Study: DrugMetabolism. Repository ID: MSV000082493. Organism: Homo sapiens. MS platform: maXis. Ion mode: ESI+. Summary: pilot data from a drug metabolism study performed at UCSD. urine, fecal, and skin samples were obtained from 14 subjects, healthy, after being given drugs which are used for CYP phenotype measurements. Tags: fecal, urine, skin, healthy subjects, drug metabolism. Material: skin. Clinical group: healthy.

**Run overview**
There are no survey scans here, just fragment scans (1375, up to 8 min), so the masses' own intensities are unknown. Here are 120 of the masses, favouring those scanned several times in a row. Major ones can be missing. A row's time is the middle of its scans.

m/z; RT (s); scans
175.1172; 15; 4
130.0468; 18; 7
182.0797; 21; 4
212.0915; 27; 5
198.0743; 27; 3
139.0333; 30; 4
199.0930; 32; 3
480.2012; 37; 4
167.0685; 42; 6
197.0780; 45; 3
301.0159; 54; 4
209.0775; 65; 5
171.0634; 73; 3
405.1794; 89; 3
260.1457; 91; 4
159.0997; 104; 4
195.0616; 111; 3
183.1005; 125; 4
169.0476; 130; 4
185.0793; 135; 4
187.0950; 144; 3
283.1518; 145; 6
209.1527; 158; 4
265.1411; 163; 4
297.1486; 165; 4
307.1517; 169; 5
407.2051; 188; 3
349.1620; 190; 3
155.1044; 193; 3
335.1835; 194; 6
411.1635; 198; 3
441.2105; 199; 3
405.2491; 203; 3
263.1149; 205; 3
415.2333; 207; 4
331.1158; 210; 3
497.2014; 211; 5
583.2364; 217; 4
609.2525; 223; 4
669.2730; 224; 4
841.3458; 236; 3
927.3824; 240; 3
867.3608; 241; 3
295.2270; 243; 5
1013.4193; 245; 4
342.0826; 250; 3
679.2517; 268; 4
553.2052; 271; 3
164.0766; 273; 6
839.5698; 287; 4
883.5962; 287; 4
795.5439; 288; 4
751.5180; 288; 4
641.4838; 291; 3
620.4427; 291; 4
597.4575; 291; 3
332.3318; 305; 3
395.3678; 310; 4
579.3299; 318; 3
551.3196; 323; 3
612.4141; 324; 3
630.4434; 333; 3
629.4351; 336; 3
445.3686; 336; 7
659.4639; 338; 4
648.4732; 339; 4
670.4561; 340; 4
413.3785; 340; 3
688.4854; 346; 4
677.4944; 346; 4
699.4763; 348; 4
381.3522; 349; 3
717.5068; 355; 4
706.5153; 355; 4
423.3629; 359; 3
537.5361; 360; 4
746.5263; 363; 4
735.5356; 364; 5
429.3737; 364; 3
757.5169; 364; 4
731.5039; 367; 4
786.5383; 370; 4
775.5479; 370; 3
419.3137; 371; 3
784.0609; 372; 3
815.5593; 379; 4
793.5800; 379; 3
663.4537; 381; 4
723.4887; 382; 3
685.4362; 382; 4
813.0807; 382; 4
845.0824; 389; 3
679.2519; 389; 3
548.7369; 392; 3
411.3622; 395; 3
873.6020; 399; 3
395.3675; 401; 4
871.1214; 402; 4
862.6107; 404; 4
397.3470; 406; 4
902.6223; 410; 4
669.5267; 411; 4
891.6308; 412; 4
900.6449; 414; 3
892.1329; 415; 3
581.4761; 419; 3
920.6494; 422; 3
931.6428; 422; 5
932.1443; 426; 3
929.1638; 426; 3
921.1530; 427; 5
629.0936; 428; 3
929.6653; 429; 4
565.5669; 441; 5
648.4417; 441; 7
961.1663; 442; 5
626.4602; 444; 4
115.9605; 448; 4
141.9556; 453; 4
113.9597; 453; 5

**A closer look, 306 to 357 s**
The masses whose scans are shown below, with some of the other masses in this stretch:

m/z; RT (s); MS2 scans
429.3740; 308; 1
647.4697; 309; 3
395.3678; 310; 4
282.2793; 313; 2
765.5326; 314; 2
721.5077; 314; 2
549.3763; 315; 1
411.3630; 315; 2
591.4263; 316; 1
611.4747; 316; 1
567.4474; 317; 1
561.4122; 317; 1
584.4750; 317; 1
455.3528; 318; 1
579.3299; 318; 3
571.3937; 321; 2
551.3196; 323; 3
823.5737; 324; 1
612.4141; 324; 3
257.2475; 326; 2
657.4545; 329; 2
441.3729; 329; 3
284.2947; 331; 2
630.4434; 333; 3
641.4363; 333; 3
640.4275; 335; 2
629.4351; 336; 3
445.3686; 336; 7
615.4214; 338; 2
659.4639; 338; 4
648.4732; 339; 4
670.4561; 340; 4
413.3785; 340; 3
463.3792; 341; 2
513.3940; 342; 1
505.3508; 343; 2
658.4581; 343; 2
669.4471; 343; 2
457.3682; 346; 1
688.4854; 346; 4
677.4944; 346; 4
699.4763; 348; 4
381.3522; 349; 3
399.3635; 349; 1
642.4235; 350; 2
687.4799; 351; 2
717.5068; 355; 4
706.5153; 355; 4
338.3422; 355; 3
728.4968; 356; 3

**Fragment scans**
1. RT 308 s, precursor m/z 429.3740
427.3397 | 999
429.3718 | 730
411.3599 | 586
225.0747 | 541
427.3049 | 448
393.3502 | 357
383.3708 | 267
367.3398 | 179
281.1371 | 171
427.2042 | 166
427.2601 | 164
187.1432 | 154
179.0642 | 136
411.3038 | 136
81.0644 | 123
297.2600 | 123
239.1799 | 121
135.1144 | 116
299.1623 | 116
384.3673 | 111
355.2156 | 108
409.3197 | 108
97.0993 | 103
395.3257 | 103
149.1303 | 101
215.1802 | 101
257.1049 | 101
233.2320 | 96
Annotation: Ion formula probably C29H49O2+. A better scan would help confirm this. Some main peaks are unassigned, so the spectrum may be mixed.

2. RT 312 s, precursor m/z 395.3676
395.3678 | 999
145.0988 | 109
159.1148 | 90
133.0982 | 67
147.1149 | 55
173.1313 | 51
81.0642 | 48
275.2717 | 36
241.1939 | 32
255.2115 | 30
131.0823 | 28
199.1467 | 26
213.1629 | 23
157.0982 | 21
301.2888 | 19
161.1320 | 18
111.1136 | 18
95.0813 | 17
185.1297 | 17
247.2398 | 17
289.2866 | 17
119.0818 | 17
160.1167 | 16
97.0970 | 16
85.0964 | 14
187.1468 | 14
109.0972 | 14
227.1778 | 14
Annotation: Ion formula probably C29H47+. (p = 0.88).
Annotated peaks: 147.1149 C11H15+ | 159.1148 C12H15+ | 161.1320 C12H17+ | 173.1313 C13H17+ | 185.1297 C14H17+ | 187.1468 C14H19+ | 199.1467 C15H19+ | 213.1629 C16H21+ | 227.1778 C17H23+ | 241.1939 C18H25+ | 247.2398 C18H31+ | 255.2115 C19H27+ | 275.2717 C20H35+ | 289.2866 C21H37+ | 301.2888 C22H37+ | 395.3678 precursor
Structure candidates, most likely first: Ikshusterol, CCC(CCC(C)C1CCC2C3C(O)C=C4CC(O)CCC4(C)C3CCC12C)C(C)C as [M+H-2H2O]+, p=0.19 | Stigmast-4-ene-3,6-diol, CCC(CCC(C)C1CCC2C3CC(O)C4=CC(O)CCC4(C)C3CCC12C)C(C)C as [M+H-2H2O]+, p=0.04 | CCC(CCC(C)C1CCC2C3C=CC4=CC=CCC4(C)C3CCC12C)C(C)C as [M+H]+, p=0.04 | other, p=0.73

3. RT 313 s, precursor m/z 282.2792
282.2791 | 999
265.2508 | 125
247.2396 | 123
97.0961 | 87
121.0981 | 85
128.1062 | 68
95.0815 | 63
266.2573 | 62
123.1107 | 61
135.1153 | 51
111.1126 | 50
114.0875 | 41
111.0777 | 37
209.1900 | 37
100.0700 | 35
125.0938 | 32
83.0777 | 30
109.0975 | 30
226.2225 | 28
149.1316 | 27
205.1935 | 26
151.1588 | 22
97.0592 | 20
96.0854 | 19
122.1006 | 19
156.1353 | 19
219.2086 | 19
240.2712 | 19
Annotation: Likely the lipid FA 18:1 amide (C18H35NO, [M+H]+).

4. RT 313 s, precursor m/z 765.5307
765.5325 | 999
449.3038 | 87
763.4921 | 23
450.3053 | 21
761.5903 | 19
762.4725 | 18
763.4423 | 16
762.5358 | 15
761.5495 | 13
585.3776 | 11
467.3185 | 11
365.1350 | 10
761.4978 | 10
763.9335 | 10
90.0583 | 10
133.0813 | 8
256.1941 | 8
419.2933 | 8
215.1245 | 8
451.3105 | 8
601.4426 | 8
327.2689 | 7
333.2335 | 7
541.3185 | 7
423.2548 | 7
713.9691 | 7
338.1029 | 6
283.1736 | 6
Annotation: Ion formula probably C38H78NaO13+. This ion alone may not settle the call.

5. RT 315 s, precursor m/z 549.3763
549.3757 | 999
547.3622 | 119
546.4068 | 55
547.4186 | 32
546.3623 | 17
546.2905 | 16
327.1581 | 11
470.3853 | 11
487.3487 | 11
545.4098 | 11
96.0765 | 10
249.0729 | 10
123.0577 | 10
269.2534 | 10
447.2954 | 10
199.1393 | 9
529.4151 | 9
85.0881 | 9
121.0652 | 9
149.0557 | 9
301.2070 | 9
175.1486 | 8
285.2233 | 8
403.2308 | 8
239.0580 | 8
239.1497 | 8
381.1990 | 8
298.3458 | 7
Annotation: Ion formula probably C32H53O7+. A better scan would help confirm this.

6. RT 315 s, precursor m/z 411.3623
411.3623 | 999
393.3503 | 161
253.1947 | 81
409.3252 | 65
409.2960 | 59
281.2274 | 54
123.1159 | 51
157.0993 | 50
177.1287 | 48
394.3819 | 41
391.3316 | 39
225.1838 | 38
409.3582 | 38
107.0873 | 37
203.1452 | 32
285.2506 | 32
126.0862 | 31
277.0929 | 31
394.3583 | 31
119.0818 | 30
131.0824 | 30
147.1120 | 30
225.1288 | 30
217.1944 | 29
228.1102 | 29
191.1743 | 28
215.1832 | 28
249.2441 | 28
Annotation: Ion formula probably C29H47O+.

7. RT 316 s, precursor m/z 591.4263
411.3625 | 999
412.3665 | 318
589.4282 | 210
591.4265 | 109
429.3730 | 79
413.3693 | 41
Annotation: C35H59O7+; most likely C35H58O7 as [M+H]+. No structure assigned. (p = 0.95).
Annotated peaks: 411.3625 C29H47O+ | 429.3730 C29H49O2+ | 591.4265 precursor
Structure candidates for C35H58O7 [M+H]+, most likely first: CCC(CCC(C)C1CCC2C3C(=O)C=C4CC(OC5OC(CO)C(O)C(O)C5O)CCC4(C)C3CCC12C)C(C)C, p=0.47 | other, p=0.53

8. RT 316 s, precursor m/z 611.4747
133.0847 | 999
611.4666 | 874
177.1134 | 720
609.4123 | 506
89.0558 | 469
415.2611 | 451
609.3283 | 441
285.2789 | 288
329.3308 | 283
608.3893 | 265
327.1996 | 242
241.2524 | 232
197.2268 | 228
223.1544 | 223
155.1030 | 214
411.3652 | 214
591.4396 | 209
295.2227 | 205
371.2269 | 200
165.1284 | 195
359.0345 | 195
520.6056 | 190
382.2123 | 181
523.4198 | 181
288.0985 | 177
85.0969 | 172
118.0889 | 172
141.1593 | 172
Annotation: Ion formula probably C32H67O10+.

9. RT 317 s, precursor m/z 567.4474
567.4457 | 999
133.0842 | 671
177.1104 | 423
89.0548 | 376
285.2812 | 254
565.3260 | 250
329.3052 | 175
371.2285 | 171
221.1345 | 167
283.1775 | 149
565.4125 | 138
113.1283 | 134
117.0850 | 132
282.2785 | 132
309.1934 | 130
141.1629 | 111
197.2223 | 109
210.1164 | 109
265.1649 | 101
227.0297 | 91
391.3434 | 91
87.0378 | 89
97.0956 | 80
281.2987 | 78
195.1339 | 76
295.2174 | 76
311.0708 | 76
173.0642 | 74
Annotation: Ion formula probably C30H63O9+.

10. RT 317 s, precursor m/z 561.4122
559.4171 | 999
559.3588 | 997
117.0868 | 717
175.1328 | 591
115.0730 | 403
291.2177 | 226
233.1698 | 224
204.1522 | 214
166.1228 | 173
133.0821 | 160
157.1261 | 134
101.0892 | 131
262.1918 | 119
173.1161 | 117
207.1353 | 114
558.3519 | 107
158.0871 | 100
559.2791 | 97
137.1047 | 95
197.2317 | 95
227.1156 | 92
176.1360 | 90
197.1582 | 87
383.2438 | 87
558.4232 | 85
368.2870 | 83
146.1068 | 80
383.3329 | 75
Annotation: Ion formula probably C34H57O6+. A better scan would help confirm this. Some main peaks are unassigned, so the spectrum may be mixed.

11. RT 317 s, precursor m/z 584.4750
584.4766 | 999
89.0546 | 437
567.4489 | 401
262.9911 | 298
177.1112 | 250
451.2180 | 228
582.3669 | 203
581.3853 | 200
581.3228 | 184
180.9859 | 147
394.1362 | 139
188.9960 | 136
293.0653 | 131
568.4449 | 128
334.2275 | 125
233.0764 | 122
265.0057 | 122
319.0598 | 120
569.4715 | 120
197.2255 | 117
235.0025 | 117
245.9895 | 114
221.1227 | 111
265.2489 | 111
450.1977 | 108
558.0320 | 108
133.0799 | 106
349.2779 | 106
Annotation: Ion formula probably C30H66NO9+. A better scan would help confirm this.

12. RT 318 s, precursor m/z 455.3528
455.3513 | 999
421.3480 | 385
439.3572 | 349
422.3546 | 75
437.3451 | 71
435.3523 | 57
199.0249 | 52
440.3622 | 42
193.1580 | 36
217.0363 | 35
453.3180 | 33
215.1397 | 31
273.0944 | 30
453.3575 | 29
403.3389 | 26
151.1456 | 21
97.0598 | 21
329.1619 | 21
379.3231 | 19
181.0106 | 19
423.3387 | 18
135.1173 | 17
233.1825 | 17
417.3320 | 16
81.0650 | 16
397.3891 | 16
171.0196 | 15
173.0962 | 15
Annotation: Composition C30H47O3+; not identified further. A better scan would help confirm this.

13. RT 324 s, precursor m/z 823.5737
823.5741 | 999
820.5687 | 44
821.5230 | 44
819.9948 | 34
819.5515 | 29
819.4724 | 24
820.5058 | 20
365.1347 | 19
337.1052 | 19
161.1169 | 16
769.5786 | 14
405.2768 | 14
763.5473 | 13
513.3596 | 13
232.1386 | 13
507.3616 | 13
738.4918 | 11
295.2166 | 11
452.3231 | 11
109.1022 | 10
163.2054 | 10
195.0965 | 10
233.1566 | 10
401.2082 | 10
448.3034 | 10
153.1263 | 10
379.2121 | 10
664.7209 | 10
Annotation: Mass differences fit C2H4O2 to 763.5473. Small ions: 109.1022 C8H13+.

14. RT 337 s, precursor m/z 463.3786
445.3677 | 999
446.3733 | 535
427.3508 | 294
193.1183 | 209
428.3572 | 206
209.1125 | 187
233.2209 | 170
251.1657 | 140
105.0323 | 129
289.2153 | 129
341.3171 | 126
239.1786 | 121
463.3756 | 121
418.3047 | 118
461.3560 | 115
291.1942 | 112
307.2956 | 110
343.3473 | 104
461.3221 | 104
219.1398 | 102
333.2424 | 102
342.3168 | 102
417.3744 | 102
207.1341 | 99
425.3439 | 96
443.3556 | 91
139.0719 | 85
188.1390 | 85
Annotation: Ion formula probably C29H51O4+. (p = 0.57).
Annotated peaks: 105.0323 C7H5O+ | 239.1786 C18H23+ | 251.1657 C15H23O3+ | 289.2153 C19H29O2+ | 291.1942 C18H27O3+ | 307.2956 C21H39O+ | 333.2424 C21H33O3+ | 341.3171 C25H41+ | 417.3744 C28H49O2+ | 427.3508 C29H47O2+ | 445.3677 C29H49O3+ | 463.3756 precursor

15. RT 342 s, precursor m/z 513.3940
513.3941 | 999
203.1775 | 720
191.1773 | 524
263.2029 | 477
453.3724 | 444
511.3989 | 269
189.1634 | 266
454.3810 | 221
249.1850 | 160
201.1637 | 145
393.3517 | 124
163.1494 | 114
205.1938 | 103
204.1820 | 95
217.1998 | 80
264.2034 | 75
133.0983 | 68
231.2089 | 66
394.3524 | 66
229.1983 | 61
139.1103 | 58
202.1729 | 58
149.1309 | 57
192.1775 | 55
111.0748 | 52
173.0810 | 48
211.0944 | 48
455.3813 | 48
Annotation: Composition C33H53O4+; not identified further. (p = 1.00).
Annotated peaks: 139.1103 C9H15O+ | 149.1309 C11H17+ | 173.0810 C8H13O4+ | 189.1634 C14H21+ | 191.1773 C14H23+ | 201.1637 C15H21+ | 203.1775 C15H23+ | 205.1938 C15H25+ | 211.0944 C11H15O4+ | 231.2089 C17H27+ | 249.1850 C16H25O2+ | 393.3517 C29H45+ | 453.3724 C31H49O2+ | 513.3941 precursor

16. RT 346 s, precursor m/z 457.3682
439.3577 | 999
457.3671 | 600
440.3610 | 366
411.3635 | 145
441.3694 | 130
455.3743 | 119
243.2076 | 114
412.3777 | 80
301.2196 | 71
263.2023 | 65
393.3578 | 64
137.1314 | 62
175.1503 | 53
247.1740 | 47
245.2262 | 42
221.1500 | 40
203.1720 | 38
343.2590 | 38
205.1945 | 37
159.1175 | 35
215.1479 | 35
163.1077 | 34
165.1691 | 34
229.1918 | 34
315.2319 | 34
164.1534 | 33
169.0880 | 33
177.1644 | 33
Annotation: C30H49O3+; most likely C30H48O3 as [M+H]+. No structure assigned. (p = 0.94).
Annotated peaks: 137.1314 C10H17+ | 243.2076 C18H27+ | 245.2262 C18H29+ | 411.3635 C29H47O+ | 439.3577 C30H47O2+ | 457.3671 precursor
Structure candidates for C30H48O3 [M+H]+, most likely first: Bryonolic acid, CC1(C(=O)O)CCC2(C)CCC3(C)C4=C(CCC3(C)C2C1)C1(C)CCC(O)C(C)(C)C1CC4, p=0.22 | Beta-Peltoboykinolic Acid, CC1(C)CCC2(C)CCC3(C(=O)O)C(=CCC4C5(C)CCC(O)C(C)(C)C5CCC43C)C2C1, p=0.11 | Polpunonic acid, CC1C(=O)CCC2C1(C)CCC1C2(C)CCC2(C)C3CC(C)(C(=O)O)CCC3(C)CCC12C, p=0.07 | Katonic acid, CC1(C(=O)O)CCC2(C)CCC3(C)C(=CCC4C5(C)CCC(O)C(C)(C)C5CCC43C)C2C1, p=0.05 | other, p=0.55

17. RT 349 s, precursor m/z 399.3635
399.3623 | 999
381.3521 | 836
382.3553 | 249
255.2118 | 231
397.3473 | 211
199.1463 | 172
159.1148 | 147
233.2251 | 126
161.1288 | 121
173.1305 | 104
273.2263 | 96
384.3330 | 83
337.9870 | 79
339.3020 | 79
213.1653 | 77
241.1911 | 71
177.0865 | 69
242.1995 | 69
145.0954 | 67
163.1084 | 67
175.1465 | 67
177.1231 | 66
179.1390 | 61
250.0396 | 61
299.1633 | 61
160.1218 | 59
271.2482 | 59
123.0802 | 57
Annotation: Ion formula probably C28H47O+. (p = 0.82).
Annotated peaks: 123.0802 C8H11O+ | 159.1148 C12H15+ | 173.1305 C13H17+ | 175.1465 C13H19+ | 199.1463 C15H19+ | 233.2251 C17H29+ | 255.2118 C19H27+ | 339.3020 C25H39+ | 381.3521 C28H45+ | 399.3623 precursor

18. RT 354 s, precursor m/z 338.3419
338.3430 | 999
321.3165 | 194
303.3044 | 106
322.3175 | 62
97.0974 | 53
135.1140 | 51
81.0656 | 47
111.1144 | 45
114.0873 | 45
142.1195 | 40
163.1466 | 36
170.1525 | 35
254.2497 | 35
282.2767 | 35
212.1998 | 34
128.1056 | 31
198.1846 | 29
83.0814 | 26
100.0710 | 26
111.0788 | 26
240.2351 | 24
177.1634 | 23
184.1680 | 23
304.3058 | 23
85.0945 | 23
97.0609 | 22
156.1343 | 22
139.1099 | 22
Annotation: Composition C22H44NO+; not identified further. A better scan would help confirm this.

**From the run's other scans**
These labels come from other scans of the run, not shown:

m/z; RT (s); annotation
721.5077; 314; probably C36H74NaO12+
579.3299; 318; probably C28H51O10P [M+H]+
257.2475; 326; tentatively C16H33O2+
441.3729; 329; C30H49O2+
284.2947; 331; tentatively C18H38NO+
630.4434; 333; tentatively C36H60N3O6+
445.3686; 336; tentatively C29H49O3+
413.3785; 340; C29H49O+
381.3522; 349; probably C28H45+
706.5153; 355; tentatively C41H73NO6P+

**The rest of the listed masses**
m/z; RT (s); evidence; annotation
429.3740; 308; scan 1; tentatively C29H49O2+ (the spectrum may be mixed)
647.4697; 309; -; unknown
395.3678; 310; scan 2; tentatively C29H47+
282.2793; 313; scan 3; likely FA 18:1 amide, C18H35NO [M+H]+, usually a lab contaminant
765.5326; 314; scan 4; tentatively C38H78NaO13+
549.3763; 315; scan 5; tentatively C32H53O7+
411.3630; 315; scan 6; tentatively C29H47O+
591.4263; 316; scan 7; probably C35H58O7 [M+H]+
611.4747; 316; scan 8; tentatively C32H67O10+
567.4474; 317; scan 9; tentatively C30H63O9+
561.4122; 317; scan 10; tentatively C34H57O6+ (the spectrum may be mixed)
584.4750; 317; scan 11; tentatively C30H66NO9+
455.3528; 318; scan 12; probably C30H47O3+
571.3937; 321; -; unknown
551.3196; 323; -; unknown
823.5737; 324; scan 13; unknown
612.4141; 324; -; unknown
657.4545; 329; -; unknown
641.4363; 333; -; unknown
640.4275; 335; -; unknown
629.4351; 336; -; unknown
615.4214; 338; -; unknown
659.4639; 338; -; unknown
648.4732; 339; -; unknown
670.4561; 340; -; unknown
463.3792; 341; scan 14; tentatively C29H51O4+
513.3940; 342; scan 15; C33H53O4+
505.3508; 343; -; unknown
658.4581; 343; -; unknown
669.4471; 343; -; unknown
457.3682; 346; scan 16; probably C30H48O3 [M+H]+
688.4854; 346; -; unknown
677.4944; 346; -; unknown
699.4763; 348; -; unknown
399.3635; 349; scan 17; tentatively C28H47O+
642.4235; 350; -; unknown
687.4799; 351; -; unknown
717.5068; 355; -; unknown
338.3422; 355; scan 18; probably C22H44NO+
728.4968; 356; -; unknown